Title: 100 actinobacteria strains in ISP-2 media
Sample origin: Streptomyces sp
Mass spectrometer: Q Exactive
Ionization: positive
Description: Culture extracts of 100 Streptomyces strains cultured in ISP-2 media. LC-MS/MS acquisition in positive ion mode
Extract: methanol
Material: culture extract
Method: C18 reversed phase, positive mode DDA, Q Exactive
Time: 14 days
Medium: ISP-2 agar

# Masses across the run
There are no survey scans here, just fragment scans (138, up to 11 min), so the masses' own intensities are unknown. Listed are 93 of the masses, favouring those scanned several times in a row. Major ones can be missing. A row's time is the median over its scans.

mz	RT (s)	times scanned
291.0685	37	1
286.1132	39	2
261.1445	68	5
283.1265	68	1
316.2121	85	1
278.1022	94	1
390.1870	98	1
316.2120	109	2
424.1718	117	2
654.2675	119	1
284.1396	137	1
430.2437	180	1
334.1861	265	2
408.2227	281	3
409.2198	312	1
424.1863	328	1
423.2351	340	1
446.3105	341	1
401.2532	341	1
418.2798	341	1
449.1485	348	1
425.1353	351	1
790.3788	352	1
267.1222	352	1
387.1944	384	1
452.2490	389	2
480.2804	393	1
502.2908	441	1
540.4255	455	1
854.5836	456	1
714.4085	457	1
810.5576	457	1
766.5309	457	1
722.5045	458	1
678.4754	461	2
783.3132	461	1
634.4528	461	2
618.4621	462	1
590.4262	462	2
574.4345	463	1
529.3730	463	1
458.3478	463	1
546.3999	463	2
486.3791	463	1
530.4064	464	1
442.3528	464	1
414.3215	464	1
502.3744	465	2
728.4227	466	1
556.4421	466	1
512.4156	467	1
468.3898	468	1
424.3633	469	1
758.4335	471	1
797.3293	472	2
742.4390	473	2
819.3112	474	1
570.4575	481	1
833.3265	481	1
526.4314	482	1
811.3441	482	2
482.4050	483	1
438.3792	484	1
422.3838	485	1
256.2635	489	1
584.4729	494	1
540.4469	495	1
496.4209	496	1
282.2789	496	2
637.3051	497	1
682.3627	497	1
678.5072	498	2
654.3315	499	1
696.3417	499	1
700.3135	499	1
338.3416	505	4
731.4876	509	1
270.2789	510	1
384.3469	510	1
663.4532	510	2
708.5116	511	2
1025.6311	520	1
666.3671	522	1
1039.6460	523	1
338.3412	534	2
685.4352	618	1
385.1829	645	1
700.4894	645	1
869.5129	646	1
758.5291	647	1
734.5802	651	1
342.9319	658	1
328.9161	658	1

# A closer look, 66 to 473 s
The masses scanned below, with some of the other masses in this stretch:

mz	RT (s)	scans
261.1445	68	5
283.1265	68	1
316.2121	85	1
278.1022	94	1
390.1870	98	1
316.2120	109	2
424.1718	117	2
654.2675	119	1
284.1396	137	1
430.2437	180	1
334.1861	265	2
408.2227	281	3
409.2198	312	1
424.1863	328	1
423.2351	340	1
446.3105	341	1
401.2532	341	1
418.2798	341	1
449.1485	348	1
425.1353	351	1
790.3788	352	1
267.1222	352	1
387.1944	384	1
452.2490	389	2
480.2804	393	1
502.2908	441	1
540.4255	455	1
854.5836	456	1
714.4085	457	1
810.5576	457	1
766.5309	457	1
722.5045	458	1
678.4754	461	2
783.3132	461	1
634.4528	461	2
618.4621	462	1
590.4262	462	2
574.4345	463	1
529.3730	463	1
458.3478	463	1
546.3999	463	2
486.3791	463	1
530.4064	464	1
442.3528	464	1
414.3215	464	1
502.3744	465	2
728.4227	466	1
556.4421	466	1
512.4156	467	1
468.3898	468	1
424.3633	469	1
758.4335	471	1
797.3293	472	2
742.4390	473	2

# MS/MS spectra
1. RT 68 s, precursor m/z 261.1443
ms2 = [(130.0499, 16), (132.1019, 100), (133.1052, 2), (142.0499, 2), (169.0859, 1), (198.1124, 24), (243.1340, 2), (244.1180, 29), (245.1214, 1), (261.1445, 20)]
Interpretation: [M+H]+ of C11H20N2O5; a weak lead is gamma-Glutamylleucine, CC(C)CC(NC(=O)CCC(N)C(=O)O)C(=O)O or something close to it. Likely class: Carboxylic acids and derivatives.
Peak assignments: 130.0499 = C5H8NO3+; 132.1019 = C6H14NO2+; 198.1124 = C10H16NO3+ (loss of CH5NO2); 244.1180 = C11H18NO5+ (loss of NH3); 261.1445 = precursor

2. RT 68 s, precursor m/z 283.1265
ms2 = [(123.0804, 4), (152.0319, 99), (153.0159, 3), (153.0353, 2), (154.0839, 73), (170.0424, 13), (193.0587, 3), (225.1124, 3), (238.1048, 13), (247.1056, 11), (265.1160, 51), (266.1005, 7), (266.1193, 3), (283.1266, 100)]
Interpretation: Elutes with scan 1, and the two masses fit one molecule, C11H20N2O5, as [M+H]+ there and [M+Na]+ here. [M+Na]+ of C11H20N2O5; a weak lead is gamma-Glutamylleucine, CC(C)CC(NC(=O)CCC(N)C(=O)O)C(=O)O or something close to it. Likely class: Carboxylic acids and derivatives.
Peak assignments: 152.0319 = C5H7NNaO3+; 154.0839 = C6H13NNaO2+; 170.0424 = C5H9NNaO4+; 238.1048 = C10H17NNaO4+ (loss of CH3NO); 265.1160 = C11H18N2NaO4+ (loss of H2O); 266.1005 = C11H17NNaO5+ (loss of NH3); 283.1266 = precursor
Ranked candidates for C11H20N2O5 [M+Na]+: gamma-Glutamylleucine, CC(C)CC(NC(=O)CCC(N)C(=O)O)C(=O)O: 0.15; gamma-Glu-Ile, CCC(C)C(NC(=O)CCC(N)C(=O)O)C(=O)O: 0.05; something else: 0.80

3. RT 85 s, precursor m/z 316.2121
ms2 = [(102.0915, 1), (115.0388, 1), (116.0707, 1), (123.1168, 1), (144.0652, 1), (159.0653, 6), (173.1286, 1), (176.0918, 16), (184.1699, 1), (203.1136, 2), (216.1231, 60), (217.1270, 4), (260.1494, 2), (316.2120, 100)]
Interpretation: [M+H]+ of C16H29NO5; best candidate, uncertain: COC(=O)CCC(=O)OCCN1C(C)(C)CC(O)CC1(C)C.
Peak assignments: 159.0653 = C7H11O4+; 176.0918 = C7H14NO4+; 216.1231 = C10H18NO4+; 316.2120 = precursor
Ranked candidates for C16H29NO5 [M+H]+: COC(=O)CCC(=O)OCCN1C(C)(C)CC(O)CC1(C)C: 0.64; C=C(CC(=O)OC)OOCCN1C(C)(C)CC(O)CC1(C)C: 0.06; COC(=O)CCC(=O)OCCN1C(C)(C)CCC(O)C1(C)C: 0.03; something else: 0.27

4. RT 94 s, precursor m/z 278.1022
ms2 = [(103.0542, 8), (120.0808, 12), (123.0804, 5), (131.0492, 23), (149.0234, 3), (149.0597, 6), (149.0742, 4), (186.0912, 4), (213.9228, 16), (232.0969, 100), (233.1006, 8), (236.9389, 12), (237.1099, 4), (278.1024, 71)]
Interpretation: Ion C14H16NO5+, likely [M+H]+ of C14H15NO5; structure open. Likely class: Carboxylic acids and derivatives.
Peak assignments: 103.0542 = C8H7+; 120.0808 = C8H10N+; 131.0492 = C9H7O+; 149.0597 = C9H9O2+; 186.0912 = C12H12NO+ (loss of C2H4O4); 232.0969 = C13H14NO3+ (loss of CH2O2); 278.1024 = precursor
Ranked candidates: O=C(O)C1CCC(=O)N1C(Cc1ccccc1)C(=O)O as [M+H]+ (in silico): 0.13; 2-[[(1R)-1-carboxy-2-phenylethyl]amino]pentanedioic acid, O=C(O)CCC(NC(Cc1ccccc1)C(=O)O)C(=O)O as [M+H-H2O]+: 0.12; O=C(O)C1CC(=O)N(C(Cc2ccccc2)C(=O)O)C1 as [M+H]+: 0.07; CC(=CC(=O)O)C(=O)NC(Cc1ccccc1)C(=O)O as [M+H]+: 0.04; something else: 0.64

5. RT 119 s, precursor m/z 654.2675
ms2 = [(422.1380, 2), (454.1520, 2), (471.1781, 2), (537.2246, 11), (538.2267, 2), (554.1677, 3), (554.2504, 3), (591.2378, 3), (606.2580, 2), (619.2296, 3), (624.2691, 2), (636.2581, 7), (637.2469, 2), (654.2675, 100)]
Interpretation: Mass differences fit H2O to 636.2581, H2O + NH3 to 619.2296. No formula scored well. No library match.

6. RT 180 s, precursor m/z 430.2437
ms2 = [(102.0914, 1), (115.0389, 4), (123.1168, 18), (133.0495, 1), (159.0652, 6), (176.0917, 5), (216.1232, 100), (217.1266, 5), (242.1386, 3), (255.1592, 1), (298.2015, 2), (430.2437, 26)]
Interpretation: Likely COC(=O)CCC(=O)OCCN1C(C)(C)CC(OC(=O)CCC(=O)OC)CC1(C)C (C21H35NO8, [M+H]+). Likely class: Carboxylic acids and derivatives.
Peak assignments: 123.1168 = C9H15+; 159.0652 = C7H11O4+ (piece *CCOC(=O)CCC(=O)OC); 176.0917 = C7H14NO4+; 216.1232 = C10H18NO4+; 430.2437 = precursor
Ranked candidates for C21H35NO8 [M+H]+: COC(=O)CCC(=O)OCCN1C(C)(C)CC(OC(=O)CCC(=O)OC)CC1(C)C: 0.77; something else: 0.23

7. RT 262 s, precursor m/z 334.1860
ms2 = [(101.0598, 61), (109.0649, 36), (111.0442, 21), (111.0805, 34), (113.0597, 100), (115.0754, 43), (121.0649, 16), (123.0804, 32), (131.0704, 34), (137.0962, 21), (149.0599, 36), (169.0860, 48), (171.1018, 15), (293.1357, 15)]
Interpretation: Ion C15H28NO7+, likely [M+NH4]+ of C15H24O7; structure open.
Peak assignments: 101.0598 = C5H9O2+; 109.0649 = C7H9O+; 111.0442 = C6H7O2+; 111.0805 = C7H11O+; 113.0597 = C6H9O2+; 115.0754 = C6H11O2+; 121.0649 = C8H9O+; 131.0704 = C6H11O3+; 137.0962 = C9H13O+; 149.0599 = C9H9O2+; 169.0860 = C9H13O3+; 171.1018 = C9H15O3+

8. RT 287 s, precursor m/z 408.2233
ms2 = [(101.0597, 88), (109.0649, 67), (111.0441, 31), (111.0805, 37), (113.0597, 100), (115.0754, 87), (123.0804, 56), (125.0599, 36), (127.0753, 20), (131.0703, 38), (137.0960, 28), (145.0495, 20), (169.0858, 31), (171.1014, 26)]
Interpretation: Ion C18H34NO9+, likely [M+NH4]+ of C18H30O9; structure open.
Peak assignments: 101.0597 = C5H9O2+; 109.0649 = C7H9O+; 111.0441 = C6H7O2+; 111.0805 = C7H11O+; 113.0597 = C6H9O2+; 115.0754 = C6H11O2+; 125.0599 = C7H9O2+; 127.0753 = C7H11O2+; 131.0703 = C6H11O3+; 137.0960 = C9H13O+; 145.0495 = C6H9O4+; 169.0858 = C9H13O3+; 171.1014 = C9H15O3+

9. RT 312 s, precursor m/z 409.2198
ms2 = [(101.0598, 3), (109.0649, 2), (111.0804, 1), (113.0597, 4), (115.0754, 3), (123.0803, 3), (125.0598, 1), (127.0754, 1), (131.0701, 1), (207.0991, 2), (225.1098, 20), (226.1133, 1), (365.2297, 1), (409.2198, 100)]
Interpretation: Likely CC(O)CC1CCC(C(C)C(=O)OC(C)CC2CCC(C(C)C(=O)O)O2)O1 (C20H34O7, [M+Na]+).
Peak assignments: 101.0598 = C5H9O2+; 109.0649 = C7H9O+; 111.0804 = C7H11O+; 113.0597 = C6H9O2+; 115.0754 = C6H11O2+; 125.0598 = C7H9O2+; 127.0754 = C7H11O2+; 131.0701 = C6H11O3+; 207.0991 = C10H16NaO3+; 225.1098 = C10H18NaO4+; 365.2297 = C19H34NaO5+ (loss of CO2); 409.2198 = precursor
Ranked candidates for C20H34O7 [M+Na]+: CC(O)CC1CCC(C(C)C(=O)OC(C)CC2CCC(C(C)C(=O)O)O2)O1: 0.79; CC1OCC2OC(OC3OC4COC(C)OC4C(C)C3C)C(C)C(C)C2O1: 0.06; CC(=O)OC1C(C)C(C)OC(C)C1OC1OC2COC(C)OC2C(C)C1C: 0.04; something else: 0.11

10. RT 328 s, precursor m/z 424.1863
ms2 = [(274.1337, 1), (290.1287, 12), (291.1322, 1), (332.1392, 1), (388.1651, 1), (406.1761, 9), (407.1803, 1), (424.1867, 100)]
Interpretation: Ion formula probably C23H26N3O5+.
Peak assignments: 274.1337 = C18H16N3+; 290.1287 = C18H16N3O+; 332.1392 = C20H18N3O2+ (loss of C3H8O3); 388.1651 = C23H22N3O3+ (loss of 2 H2O); 406.1761 = C23H24N3O4+ (loss of H2O); 424.1867 = precursor

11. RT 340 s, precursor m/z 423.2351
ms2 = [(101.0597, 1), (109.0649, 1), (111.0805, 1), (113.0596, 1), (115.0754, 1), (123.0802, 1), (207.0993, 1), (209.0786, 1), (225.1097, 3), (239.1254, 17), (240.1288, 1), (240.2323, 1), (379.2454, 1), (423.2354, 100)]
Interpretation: [M+Na]+ of Bonactin (C21H36O7); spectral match. CCC(O)CC1CCC(C(C)C(=O)OC(C)CC2CCC(C(C)C(=O)O)O2)O1. Compound class: Organic acids and derivatives > Carboxylic acids and derivatives.
Peak assignments: 207.0993 = C10H16NaO3+; 225.1097 = C10H18NaO4+; 239.1254 = C11H20NaO4+; 379.2454 = C20H36NaO5+ (loss of CO2); 423.2354 = precursor

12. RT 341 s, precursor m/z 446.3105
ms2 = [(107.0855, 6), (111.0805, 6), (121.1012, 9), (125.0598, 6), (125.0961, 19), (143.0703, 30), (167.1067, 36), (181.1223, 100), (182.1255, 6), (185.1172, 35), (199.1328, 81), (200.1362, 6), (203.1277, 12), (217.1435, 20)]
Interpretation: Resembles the [M+NH4]+ spectrum of Bonactin (CCC(O)CC1CCC(C(C)C(=O)OC(C)CC2CCC(C(C)C(=O)O)O2)O1, m/z 418.2799); the precursor differs by +C2H4. (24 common, 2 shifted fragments) That gives C23H40O7 ([M+NH4]+). The link is tentative.
Peak assignments: 107.0855 = C8H11+; 111.0805 = C7H11O+; 121.1012 = C9H13+; 125.0598 = C7H9O2+; 125.0961 = C8H13O+; 143.0703 = C7H11O3+; 167.1067 = C10H15O2+; 181.1223 = C11H17O2+; 185.1172 = C10H17O3+; 199.1328 = C11H19O3+; 203.1277 = C10H19O4+; 217.1435 = C11H21O4+

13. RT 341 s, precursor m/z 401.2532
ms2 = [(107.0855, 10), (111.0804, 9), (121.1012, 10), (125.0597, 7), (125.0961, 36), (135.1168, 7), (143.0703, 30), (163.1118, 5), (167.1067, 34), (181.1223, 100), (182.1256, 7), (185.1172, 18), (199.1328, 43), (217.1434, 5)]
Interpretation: Comes out with scan 11, and the two masses fit one molecule, C21H36O7, as [M+Na]+ there and [M+H]+ here. The ion is then C21H37O7+.
Peak assignments: 107.0855 = C8H11+; 111.0804 = C7H11O+; 121.1012 = C9H13+; 125.0597 = C7H9O2+; 125.0961 = C8H13O+; 135.1168 = C10H15+; 143.0703 = C7H11O3+; 163.1118 = C11H15O+; 167.1067 = C10H15O2+; 181.1223 = C11H17O2+; 185.1172 = C10H17O3+; 199.1328 = C11H19O3+; 217.1434 = C11H21O4+
Ranked candidates for C21H36O7 [M+H]+: Bonactin, CCC(O)CC1CCC(C(C)C(=O)OC(C)CC2CCC(C(C)C(=O)O)O2)O1: 0.46; Feigrisolide C, CCC(O)CC1CCC(O)C(C)C(=O)OC(C)CC2CCC(O2)C(C)C(=O)O1: 0.16; homononactyl nonactate, CCC(CC1CCC(C(C)C(=O)O)O1)OC(=O)C(C)C1CCC(CC(C)O)O1: 0.11; something else: 0.27

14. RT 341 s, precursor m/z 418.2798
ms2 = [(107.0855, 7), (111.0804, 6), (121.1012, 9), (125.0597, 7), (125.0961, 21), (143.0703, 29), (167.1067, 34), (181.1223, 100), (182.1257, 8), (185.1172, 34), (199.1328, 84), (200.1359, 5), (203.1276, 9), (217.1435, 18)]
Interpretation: Comes out with scan 11, and together they fit one molecule, C21H36O7, as [M+Na]+ there and [M+NH4]+ here. That would make the ion C21H40NO7+.
Peak assignments: 107.0855 = C8H11+; 111.0804 = C7H11O+; 121.1012 = C9H13+; 125.0597 = C7H9O2+; 125.0961 = C8H13O+; 143.0703 = C7H11O3+; 167.1067 = C10H15O2+; 181.1223 = C11H17O2+; 185.1172 = C10H17O3+; 199.1328 = C11H19O3+; 203.1276 = C10H19O4+; 217.1435 = C11H21O4+
Ranked candidates for C21H36O7 [M+NH4]+: Bonactin, CCC(O)CC1CCC(C(C)C(=O)OC(C)CC2CCC(C(C)C(=O)O)O2)O1: 0.24; homononactyl nonactate, CCC(CC1CCC(C(C)C(=O)O)O1)OC(=O)C(C)C1CCC(CC(C)O)O1: 0.08; Feigrisolide C, CCC(O)CC1CCC(O)C(C)C(=O)OC(C)CC2CCC(O2)C(C)C(=O)O1: 0.07; something else: 0.61

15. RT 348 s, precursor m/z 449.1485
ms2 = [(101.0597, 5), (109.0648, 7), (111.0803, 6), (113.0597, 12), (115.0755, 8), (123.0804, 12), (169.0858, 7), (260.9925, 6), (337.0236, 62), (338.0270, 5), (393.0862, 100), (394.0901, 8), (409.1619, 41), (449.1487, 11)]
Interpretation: Mass differences fit C4H8 to 393.0862. Small ions: 115.0755 C6H11O2+, 113.0597 C6H9O2+, 109.0648 C7H9O+. No formula scored well. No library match.

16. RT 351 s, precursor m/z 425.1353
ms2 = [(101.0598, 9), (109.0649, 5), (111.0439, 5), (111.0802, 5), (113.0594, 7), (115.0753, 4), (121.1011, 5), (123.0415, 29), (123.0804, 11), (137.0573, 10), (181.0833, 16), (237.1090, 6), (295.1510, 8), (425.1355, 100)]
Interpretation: Ion formula probably C22H26KO6+. Another ion of the same compound would help confirm this.

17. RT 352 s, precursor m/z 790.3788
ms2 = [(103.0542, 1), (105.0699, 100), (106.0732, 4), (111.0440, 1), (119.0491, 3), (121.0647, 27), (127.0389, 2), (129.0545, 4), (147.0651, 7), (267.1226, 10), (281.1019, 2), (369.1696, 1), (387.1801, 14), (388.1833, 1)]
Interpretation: Ion formula probably C44H56NO12+. Another ion of the same compound would help confirm this.
Peak assignments: 105.0699 = C8H9+; 121.0647 = C8H9O+; 147.0651 = C6H11O4+; 267.1226 = C14H19O5+; 387.1801 = C22H27O6+

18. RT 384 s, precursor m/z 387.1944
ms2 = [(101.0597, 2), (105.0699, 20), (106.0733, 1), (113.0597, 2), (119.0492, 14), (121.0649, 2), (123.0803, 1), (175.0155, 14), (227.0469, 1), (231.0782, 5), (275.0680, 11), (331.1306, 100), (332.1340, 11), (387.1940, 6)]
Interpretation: Mass differences fit C4H8 to 331.1306. Small ions: 105.0699 C8H9+. No formula scored well. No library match.

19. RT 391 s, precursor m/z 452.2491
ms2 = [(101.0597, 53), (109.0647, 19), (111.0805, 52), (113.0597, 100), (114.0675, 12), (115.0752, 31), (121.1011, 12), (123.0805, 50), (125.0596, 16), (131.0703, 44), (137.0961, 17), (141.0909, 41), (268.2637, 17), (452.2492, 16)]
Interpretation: Ion formula probably C20H38NO10+.
Peak assignments: 101.0597 = C5H9O2+; 109.0647 = C7H9O+; 111.0805 = C7H11O+; 113.0597 = C6H9O2+; 115.0752 = C6H11O2+; 121.1011 = C9H13+; 125.0596 = C7H9O2+; 131.0703 = C6H11O3+; 137.0961 = C9H13O+; 141.0909 = C8H13O2+; 268.2637 = C17H34NO+; 452.2492 = precursor

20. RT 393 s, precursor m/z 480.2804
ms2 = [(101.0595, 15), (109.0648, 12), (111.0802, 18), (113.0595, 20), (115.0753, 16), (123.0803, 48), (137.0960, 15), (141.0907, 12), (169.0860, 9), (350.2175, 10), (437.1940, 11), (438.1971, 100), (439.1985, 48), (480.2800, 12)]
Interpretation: Small ions: 109.0648 C7H9O+. No formula scored well. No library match.

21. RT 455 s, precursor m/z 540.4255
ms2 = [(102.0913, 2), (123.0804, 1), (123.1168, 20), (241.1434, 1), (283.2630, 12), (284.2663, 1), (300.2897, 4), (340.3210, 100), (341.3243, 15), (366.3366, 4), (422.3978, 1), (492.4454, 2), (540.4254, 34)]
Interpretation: Ion C31H58NO6+, likely [M+H]+ of C31H57NO6; structure open. Likely class: Fatty Acyls.
Peak assignments: 123.1168 = C9H15+; 283.2630 = C18H35O2+; 340.3210 = C21H42NO2+; 540.4254 = precursor
Ranked candidates for C31H57NO6 [M+H]+: CCCCCCCCCCCCCCCC(=O)OCCN1C(C)(C)CC(OC(=O)CCC(=O)O)CC1(C)C (in silico): 0.23; something else: 0.77

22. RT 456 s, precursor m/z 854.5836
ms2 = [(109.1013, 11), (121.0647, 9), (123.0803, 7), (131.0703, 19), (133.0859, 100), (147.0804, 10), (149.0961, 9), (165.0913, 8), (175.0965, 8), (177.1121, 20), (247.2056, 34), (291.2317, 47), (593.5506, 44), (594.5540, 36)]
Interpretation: Likely CCCCCCCCCc1ccc(OCCOCCOCCOCCOCCOCCOCCOCCOCCOCCOCCOCCOCCOCCO)cc1 (C43H80O15, [M+NH4]+).
Peak assignments: 109.1013 = C8H13+; 121.0647 = C8H9O+; 131.0703 = C6H11O3+; 133.0859 = C6H13O3+ (piece *CCOCCOCCO); 147.0804 = C10H11O+; 149.0961 = C10H13O+; 165.0913 = C10H13O2+; 175.0965 = C8H15O4+; 177.1121 = C8H17O4+ (piece *CCOCCOCCOCCO); 247.2056 = C17H27O+ (piece *CCOc1ccc(CCCCCCCCC)cc1); 291.2317 = C19H31O2+ (piece *CCOCCOc1ccc(CCCCCCCCC)cc1); 593.5506 = C38H73O4+
Ranked candidates for C43H80O15 [M+NH4]+: CCCCCCCCCc1ccc(OCCOCCOCCOCCOCCOCCOCCOCCOCCOCCOCCOCCOCCOCCO)cc1: 0.71; something else: 0.29

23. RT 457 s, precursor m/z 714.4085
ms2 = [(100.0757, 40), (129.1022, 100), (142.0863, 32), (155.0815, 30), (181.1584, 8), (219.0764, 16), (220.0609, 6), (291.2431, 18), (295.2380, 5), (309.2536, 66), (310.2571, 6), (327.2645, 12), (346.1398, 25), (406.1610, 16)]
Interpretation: Ion C37H56N5O9+, likely [M+H]+ of C37H55N5O9; structure open. Likely class: Carboxylic acids and derivatives.
Peak assignments: 100.0757 = C5H10NO+; 129.1022 = C6H13N2O+; 142.0863 = C7H12NO2+; 155.0815 = C7H11N2O2+; 181.1584 = C12H21O+; 219.0764 = C11H11N2O3+; 291.2431 = C18H31N2O+; 295.2380 = C17H31N2O2+; 309.2536 = C18H33N2O2+; 327.2645 = C18H35N2O3+; 346.1398 = C17H20N3O5+; 406.1610 = C19H24N3O7+
Ranked candidates for C37H55N5O9 [M+H]+: Amamistatins B, CCCCCCCC(OC(=O)C(CCCCNC=O)NC(=O)c1nc(-c2cc(OC)ccc2O)oc1C)C(C)(C)C(=O)NC1CCCCN=C1O: 0.09; CCCCCCCC(OC(=O)C(CCCCN(O)C(C)=O)NC(=O)c1nc(-c2ccccc2O)oc1C)C(C)(C)C(=O)NC1CCCCNC1=O (in silico): 0.05; something else: 0.86

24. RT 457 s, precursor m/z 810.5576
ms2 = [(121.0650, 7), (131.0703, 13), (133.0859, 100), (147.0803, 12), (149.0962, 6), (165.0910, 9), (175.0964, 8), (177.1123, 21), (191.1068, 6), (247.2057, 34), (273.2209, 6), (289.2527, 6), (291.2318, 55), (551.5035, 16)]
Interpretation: [M+NH4]+ of C41H76O14; a weak lead is CCCCCCCCCc1ccc(OCCOCCOCCOCCOCCOCCOCCOCCOCCOCCOCCOCCOCCO)cc1 or something close to it. Likely class: Phenol ethers.
Peak assignments: 121.0650 = C8H9O+; 131.0703 = C6H11O3+; 133.0859 = C6H13O3+; 147.0803 = C10H11O+; 149.0962 = C10H13O+; 165.0910 = C10H13O2+; 175.0964 = C8H15O4+; 177.1123 = C8H17O4+; 191.1068 = C12H15O2+; 247.2057 = C17H27O+; 273.2209 = C19H29O+; 289.2527 = C20H33O+; 291.2318 = C19H31O2+; 551.5035 = C35H67O4+
Ranked candidates for C41H76O14 [M+NH4]+: CCCCCCCCCc1ccc(OCCOCCOCCOCCOCCOCCOCCOCCOCCOCCOCCOCCOCCO)cc1: 0.38; CCC(C)CCC(CC)c1ccc(OCCOCCOCCOCCOCCOCCOCCOCCOCCOCCOCCOCCOCCO)cc1: 0.06; CCCCCCC(C)(C)c1ccc(OCCOCCOCCOCCOCCOCCOCCOCCOCCOCCOCCOCCOCCO)cc1: 0.05; CCCCCC(C)(CC)c1ccc(OCCOCCOCCOCCOCCOCCOCCOCCOCCOCCOCCOCCOCCO)cc1: 0.04; something else: 0.47

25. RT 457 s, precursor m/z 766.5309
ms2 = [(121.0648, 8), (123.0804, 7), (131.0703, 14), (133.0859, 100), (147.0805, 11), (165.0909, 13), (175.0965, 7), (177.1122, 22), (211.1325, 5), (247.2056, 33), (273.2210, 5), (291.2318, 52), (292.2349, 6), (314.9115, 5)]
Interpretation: [M+NH4]+ of C39H72O13; a weak lead is CCCCCCCCCc1ccc(OCCOCCOCCOCCOCCOCCOCCOCCOCCOCCOCCOCCO)cc1 or something close to it. Likely class: Phenol ethers.
Peak assignments: 121.0648 = C8H9O+; 131.0703 = C6H11O3+; 133.0859 = C6H13O3+; 147.0805 = C10H11O+; 165.0909 = C10H13O2+; 175.0965 = C8H15O4+; 177.1122 = C8H17O4+; 211.1325 = C12H19O3+; 247.2056 = C17H27O+; 273.2210 = C19H29O+; 291.2318 = C19H31O2+
Ranked candidates for C39H72O13 [M+NH4]+: CCCCCCCCCc1ccc(OCCOCCOCCOCCOCCOCCOCCOCCOCCOCCOCCOCCO)cc1: 0.36; CCC(C)CCC(CC)c1ccc(OCCOCCOCCOCCOCCOCCOCCOCCOCCOCCOCCOCCO)cc1: 0.04; CCCCCCC(C)(C)c1ccc(OCCOCCOCCOCCOCCOCCOCCOCCOCCOCCOCCOCCO)cc1: 0.03; something else: 0.57

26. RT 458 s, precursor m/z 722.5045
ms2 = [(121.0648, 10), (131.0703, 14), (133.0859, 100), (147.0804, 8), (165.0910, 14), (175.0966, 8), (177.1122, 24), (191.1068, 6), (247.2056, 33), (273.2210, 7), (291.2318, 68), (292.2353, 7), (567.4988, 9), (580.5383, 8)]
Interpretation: [M+NH4]+ of C37H68O12; a weak lead is CCCCCCCCCc1ccc(OCCOCCOCCOCCOCCOCCOCCOCCOCCOCCOCCO)cc1 or something close to it. Likely class: Phenol ethers.
Peak assignments: 121.0648 = C8H9O+; 131.0703 = C6H11O3+; 133.0859 = C6H13O3+; 147.0804 = C10H11O+; 165.0910 = C10H13O2+; 175.0966 = C8H15O4+; 177.1122 = C8H17O4+; 191.1068 = C12H15O2+; 247.2056 = C17H27O+; 273.2210 = C19H29O+; 291.2318 = C19H31O2+; 567.4988 = C35H67O5+
Ranked candidates for C37H68O12 [M+NH4]+: CCCCCCCCCc1ccc(OCCOCCOCCOCCOCCOCCOCCOCCOCCOCCOCCO)cc1: 0.39; CCCCCCC(C)(C)c1ccc(OCCOCCOCCOCCOCCOCCOCCOCCOCCOCCOCCO)cc1: 0.05; CCC(C)CCC(CC)c1ccc(OCCOCCOCCOCCOCCOCCOCCOCCOCCOCCOCCO)cc1: 0.05; CCCCCC(C)(CC)c1ccc(OCCOCCOCCOCCOCCOCCOCCOCCOCCOCCOCCO)cc1: 0.04; something else: 0.47

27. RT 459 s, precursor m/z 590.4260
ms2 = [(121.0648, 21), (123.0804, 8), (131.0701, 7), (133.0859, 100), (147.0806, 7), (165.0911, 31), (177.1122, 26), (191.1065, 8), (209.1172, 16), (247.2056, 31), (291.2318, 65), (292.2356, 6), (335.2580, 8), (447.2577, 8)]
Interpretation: [M+NH4]+ of C31H56O9; a weak lead is CCCCCCCCCc1ccc(OCCOCCOCCOCCOCCOCCOCCOCCO)cc1 or something close to it.
Peak assignments: 121.0648 = C8H9O+; 131.0701 = C6H11O3+; 147.0806 = C10H11O+; 165.0911 = C10H13O2+; 191.1065 = C12H15O2+; 209.1172 = C12H17O3+; 247.2056 = C17H27O+; 291.2318 = C19H31O2+; 447.2577 = C22H39O9+
Ranked candidates for C31H56O9 [M+NH4]+: CCCCCCCCCc1ccc(OCCOCCOCCOCCOCCOCCOCCOCCO)cc1: 0.32; CCCCCCC(C)(C)c1ccc(OCCOCCOCCOCCOCCOCCOCCOCCO)cc1: 0.06; CCC(C)CCC(CC)c1ccc(OCCOCCOCCOCCOCCOCCOCCOCCO)cc1: 0.04; CCCCC(CCCC)c1ccc(OCCOCCOCCOCCOCCOCCOCCOCCO)cc1: 0.04; CCCCCC(C)(CC)c1ccc(OCCOCCOCCOCCOCCOCCOCCOCCO)cc1: 0.03; something else: 0.51

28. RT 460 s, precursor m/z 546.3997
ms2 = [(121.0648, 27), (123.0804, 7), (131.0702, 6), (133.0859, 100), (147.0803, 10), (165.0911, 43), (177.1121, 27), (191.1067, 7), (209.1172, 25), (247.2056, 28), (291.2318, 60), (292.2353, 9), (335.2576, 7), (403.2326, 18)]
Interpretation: [M+NH4]+ of C29H52O8; a weak lead is CCCCCCCCCc1ccc(OCCOCCOCCOCCOCCOCCOCCO)cc1 or something close to it.
Peak assignments: 121.0648 = C8H9O+; 131.0702 = C6H11O3+; 147.0803 = C10H11O+; 165.0911 = C10H13O2+; 191.1067 = C12H15O2+; 209.1172 = C12H17O3+; 247.2056 = C17H27O+; 291.2318 = C19H31O2+; 403.2326 = C20H35O8+
Ranked candidates for C29H52O8 [M+NH4]+: CCCCCCCCCc1ccc(OCCOCCOCCOCCOCCOCCOCCO)cc1: 0.21; CCCCCCC(C)(C)c1ccc(OCCOCCOCCOCCOCCOCCOCCO)cc1: 0.17; something else: 0.62

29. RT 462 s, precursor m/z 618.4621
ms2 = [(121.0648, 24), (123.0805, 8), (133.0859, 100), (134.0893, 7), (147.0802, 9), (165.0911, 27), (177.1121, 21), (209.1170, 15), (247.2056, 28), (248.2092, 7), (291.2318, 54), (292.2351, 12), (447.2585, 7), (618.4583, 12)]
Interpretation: Small ions: 121.0648 C8H9O+. No formula scored well. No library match.

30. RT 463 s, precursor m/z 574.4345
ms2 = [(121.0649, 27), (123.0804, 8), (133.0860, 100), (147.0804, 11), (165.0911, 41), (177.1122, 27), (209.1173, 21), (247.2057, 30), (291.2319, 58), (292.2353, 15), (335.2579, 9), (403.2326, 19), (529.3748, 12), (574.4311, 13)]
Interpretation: Ion formula probably C31H60NO8+. The call may need more than this one scan.
Peak assignments: 121.0649 = C8H9O+; 147.0804 = C10H11O+; 165.0911 = C10H13O2+; 209.1173 = C12H17O3+; 247.2057 = C17H27O+; 291.2319 = C19H31O2+; 403.2326 = C20H35O8+; 529.3748 = C29H53O8+ (loss of C2H7N); 574.4311 = precursor

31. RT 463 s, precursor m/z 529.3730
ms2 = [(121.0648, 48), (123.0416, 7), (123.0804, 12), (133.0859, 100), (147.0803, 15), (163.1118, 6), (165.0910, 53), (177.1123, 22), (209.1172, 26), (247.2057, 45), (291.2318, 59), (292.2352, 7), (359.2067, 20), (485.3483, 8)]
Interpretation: Elutes with scan 28, and the two masses fit one molecule, C29H52O8, as [M+NH4]+ there and [M+H]+ here. [M+H]+ of C29H52O8; a weak lead is CCCCCCCCCc1ccc(OCCOCCOCCOCCOCCOCCOCCO)cc1 or something close to it.
Peak assignments: 121.0648 = C8H9O+; 147.0803 = C10H11O+; 163.1118 = C11H15O+; 165.0910 = C10H13O2+; 209.1172 = C12H17O3+; 247.2057 = C17H27O+; 291.2318 = C19H31O2+; 359.2067 = C18H31O7+; 485.3483 = C27H49O7+ (loss of C2H4O)
Ranked candidates for C29H52O8 [M+H]+: CCCCCCCCCc1ccc(OCCOCCOCCOCCOCCOCCOCCO)cc1: 0.38; CCCCCCC(C)(C)c1ccc(OCCOCCOCCOCCOCCOCCOCCO)cc1: 0.07; CCCCCCCCCc1ccccc1OCCOCCOCCOCCOCCOCCOCCO: 0.05; something else: 0.50

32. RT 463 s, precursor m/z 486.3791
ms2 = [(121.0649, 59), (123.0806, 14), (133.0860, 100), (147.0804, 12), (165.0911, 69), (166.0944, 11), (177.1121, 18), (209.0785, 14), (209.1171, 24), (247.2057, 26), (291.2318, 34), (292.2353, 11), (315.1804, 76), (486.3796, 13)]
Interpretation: Ion formula probably C27H52NO6+.
Peak assignments: 121.0649 = C8H9O+; 147.0804 = C10H11O+; 165.0911 = C10H13O2+; 209.1171 = C12H17O3+; 247.2057 = C17H27O+; 315.1804 = C16H27O6+; 486.3796 = precursor

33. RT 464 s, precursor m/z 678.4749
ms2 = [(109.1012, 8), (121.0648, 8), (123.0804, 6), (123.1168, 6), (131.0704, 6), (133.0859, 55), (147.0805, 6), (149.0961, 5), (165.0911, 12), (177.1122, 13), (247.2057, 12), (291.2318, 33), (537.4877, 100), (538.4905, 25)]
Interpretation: [M+NH4]+ of C35H64O11; a weak lead is CCCCCCCCCc1ccc(OCCOCCOCCOCCOCCOCCOCCOCCOCCOCCO)cc1 or something close to it. Likely class: Phenol ethers.
Peak assignments: 109.1012 = C8H13+; 121.0648 = C8H9O+; 123.1168 = C9H15+; 131.0704 = C6H11O3+; 133.0859 = C6H13O3+; 147.0805 = C10H11O+; 149.0961 = C10H13O+; 165.0911 = C10H13O2+; 177.1122 = C8H17O4+; 247.2057 = C17H27O+; 291.2318 = C19H31O2+; 537.4877 = C34H65O4+
Ranked candidates for C35H64O11 [M+NH4]+: CCCCCCCCCc1ccc(OCCOCCOCCOCCOCCOCCOCCOCCOCCOCCO)cc1: 0.20; CCCCCC(C)(CC)c1ccc(OCCOCCOCCOCCOCCOCCOCCOCCOCCOCCO)cc1: 0.03; something else: 0.77

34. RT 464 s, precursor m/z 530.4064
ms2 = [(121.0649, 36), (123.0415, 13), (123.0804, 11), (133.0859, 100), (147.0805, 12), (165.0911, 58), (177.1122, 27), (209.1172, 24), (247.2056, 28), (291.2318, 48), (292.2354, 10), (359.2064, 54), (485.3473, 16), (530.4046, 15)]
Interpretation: Mass differences fit C2H7N to 485.3473. Small ions: 121.0649 C8H9O+. Ranked ion formulas (unconfirmed): C29H56NO7+, score 0.38. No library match.

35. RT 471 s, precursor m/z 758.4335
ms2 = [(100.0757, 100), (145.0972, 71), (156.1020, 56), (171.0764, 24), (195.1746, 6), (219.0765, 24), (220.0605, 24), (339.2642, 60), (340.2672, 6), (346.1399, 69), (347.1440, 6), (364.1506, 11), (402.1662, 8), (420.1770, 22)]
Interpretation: Ion C39H60N5O10+, likely [M+H]+ of C39H59N5O10; structure open. Likely class: Carboxylic acids and derivatives.
Peak assignments: 100.0757 = C5H10NO+; 145.0972 = C6H13N2O2+; 156.1020 = C8H14NO2+; 171.0764 = C7H11N2O3+; 195.1746 = C13H23O+; 219.0765 = C11H11N2O3+; 220.0605 = C11H10NO4+; 339.2642 = C19H35N2O3+; 346.1399 = C17H20N3O5+; 364.1506 = C17H22N3O6+; 402.1662 = C20H24N3O6+; 420.1770 = C20H26N3O7+
Ranked candidates for C39H59N5O10 [M+H]+: CCCCCCCCCC(OC(=O)C(CCCCN(O)C(=O)CC)NC(=O)c1nc(-c2ccccc2O)oc1C)C(C)C(=O)NC1CCCCN(O)C1=O (in silico): 0.18; something else: 0.82

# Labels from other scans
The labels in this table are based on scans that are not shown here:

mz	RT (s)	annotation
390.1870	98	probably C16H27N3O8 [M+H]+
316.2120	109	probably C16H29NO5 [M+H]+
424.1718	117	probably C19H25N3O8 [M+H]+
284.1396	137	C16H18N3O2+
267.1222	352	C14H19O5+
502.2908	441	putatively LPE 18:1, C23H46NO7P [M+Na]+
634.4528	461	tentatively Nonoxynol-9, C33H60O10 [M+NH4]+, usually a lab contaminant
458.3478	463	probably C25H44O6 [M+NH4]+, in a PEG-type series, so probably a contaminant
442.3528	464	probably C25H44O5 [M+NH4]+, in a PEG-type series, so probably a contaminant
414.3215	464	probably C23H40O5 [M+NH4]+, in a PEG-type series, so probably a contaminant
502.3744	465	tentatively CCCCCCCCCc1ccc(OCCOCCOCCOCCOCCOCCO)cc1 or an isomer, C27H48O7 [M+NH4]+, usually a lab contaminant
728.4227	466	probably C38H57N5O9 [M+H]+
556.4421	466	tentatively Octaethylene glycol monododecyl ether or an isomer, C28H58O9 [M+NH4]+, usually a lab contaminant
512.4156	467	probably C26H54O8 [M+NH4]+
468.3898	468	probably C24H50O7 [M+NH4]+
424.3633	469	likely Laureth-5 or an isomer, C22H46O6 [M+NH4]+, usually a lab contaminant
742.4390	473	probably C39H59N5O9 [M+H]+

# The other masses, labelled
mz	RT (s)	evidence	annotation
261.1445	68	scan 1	tentatively gamma-Glutamylleucine or an isomer, C11H20N2O5 [M+H]+
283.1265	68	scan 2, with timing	probably [M+Na]+ of the molecule that gives 261.1445 (tentatively gamma-Glutamylleucine or an isomer)
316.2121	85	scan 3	tentatively COC(=O)CCC(=O)OCCN1C(C)(C)CC(O)CC1(C)C, C16H29NO5 [M+H]+, usually a lab contaminant
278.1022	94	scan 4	probably C14H15NO5 [M+H]+
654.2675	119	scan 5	unknown
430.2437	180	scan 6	likely COC(=O)CCC(=O)OCCN1C(C)(C)CC(OC(=O)CCC(=O)OC)CC1(C)C, C21H35NO8 [M+H]+, usually a lab contaminant
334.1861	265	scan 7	probably C15H24O7 [M+NH4]+
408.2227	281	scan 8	probably C18H30O9 [M+NH4]+
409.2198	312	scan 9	likely CC(O)CC1CCC(C(C)C(=O)OC(C)CC2CCC(C(C)C(=O)O)O2)O1, C20H34O7 [M+Na]+
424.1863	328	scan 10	tentatively C23H26N3O5+
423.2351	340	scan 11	putatively Bonactin, C21H36O7 [M+Na]+
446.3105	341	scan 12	probably C23H40O7 [M+NH4]+
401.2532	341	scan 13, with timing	probably [M+H]+ of the molecule that gives 423.2351 (putatively Bonactin)
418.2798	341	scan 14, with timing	probably [M+NH4]+ of the molecule that gives 423.2351 (putatively Bonactin)
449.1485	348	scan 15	unknown
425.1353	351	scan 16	tentatively C22H26KO6+
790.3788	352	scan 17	tentatively C44H56NO12+
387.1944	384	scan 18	unknown
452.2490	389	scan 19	tentatively C20H38NO10+
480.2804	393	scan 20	unknown
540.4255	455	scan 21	probably C31H57NO6 [M+H]+
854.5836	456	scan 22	likely CCCCCCCCCc1ccc(OCCOCCOCCOCCOCCOCCOCCOCCOCCOCCOCCOCCOCCOCCO)cc1, C43H80O15 [M+NH4]+, usually a lab contaminant
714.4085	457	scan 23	probably C37H55N5O9 [M+H]+
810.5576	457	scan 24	tentatively CCCCCCCCCc1ccc(OCCOCCOCCOCCOCCOCCOCCOCCOCCOCCOCCOCCOCCO)cc1 or an isomer, C41H76O14 [M+NH4]+, usually a lab contaminant
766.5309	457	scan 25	tentatively CCCCCCCCCc1ccc(OCCOCCOCCOCCOCCOCCOCCOCCOCCOCCOCCOCCO)cc1 or an isomer, C39H72O13 [M+NH4]+, usually a lab contaminant
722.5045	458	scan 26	tentatively CCCCCCCCCc1ccc(OCCOCCOCCOCCOCCOCCOCCOCCOCCOCCOCCO)cc1 or an isomer, C37H68O12 [M+NH4]+, usually a lab contaminant
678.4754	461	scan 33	tentatively CCCCCCCCCc1ccc(OCCOCCOCCOCCOCCOCCOCCOCCOCCOCCO)cc1 or an isomer, C35H64O11 [M+NH4]+, usually a lab contaminant
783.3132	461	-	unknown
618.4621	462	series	likely a PEG-type polymer or detergent, one of a series 44.026 Da apart in neutral mass
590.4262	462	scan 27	tentatively CCCCCCCCCc1ccc(OCCOCCOCCOCCOCCOCCOCCOCCO)cc1 or an isomer, C31H56O9 [M+NH4]+, usually a lab contaminant
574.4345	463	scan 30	tentatively C31H60NO8+, in a PEG-type series, so probably a contaminant
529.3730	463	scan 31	tentatively CCCCCCCCCc1ccc(OCCOCCOCCOCCOCCOCCOCCO)cc1 or an isomer, C29H52O8 [M+H]+, usually a lab contaminant
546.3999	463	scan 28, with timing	probably [M+NH4]+ of the molecule that gives 529.3730 (tentatively CCCCCCCCCc1ccc(OCCOCCOCCOCCOCCOCCOCCO)cc1 or an isomer), usually a lab contaminant
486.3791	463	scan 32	tentatively C27H52NO6+, in a PEG-type series, so probably a contaminant
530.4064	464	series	likely a PEG-type polymer or detergent, one of a series 44.026 Da apart in neutral mass
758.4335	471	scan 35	probably C39H59N5O10 [M+H]+
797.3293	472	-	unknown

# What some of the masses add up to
- At 68 s, 2 masses probably come from one molecule, tentatively gamma-Glutamylleucine or an isomer (C11H20N2O5): 261.1445 [M+H]+ and 283.1265 [M+Na]+.
- At 340 s, 3 masses probably come from one molecule, putatively Bonactin (C21H36O7): 423.2351 [M+Na]+, 401.2532 [M+H]+ and 418.2798 [M+NH4]+.
- At 463 s, 2 masses probably come from one molecule, tentatively CCCCCCCCCc1ccc(OCCOCCOCCOCCOCCOCCOCCO)cc1 or an isomer (C29H52O8), usually a lab contaminant: 529.3730 [M+H]+ and 546.3999 [M+NH4]+.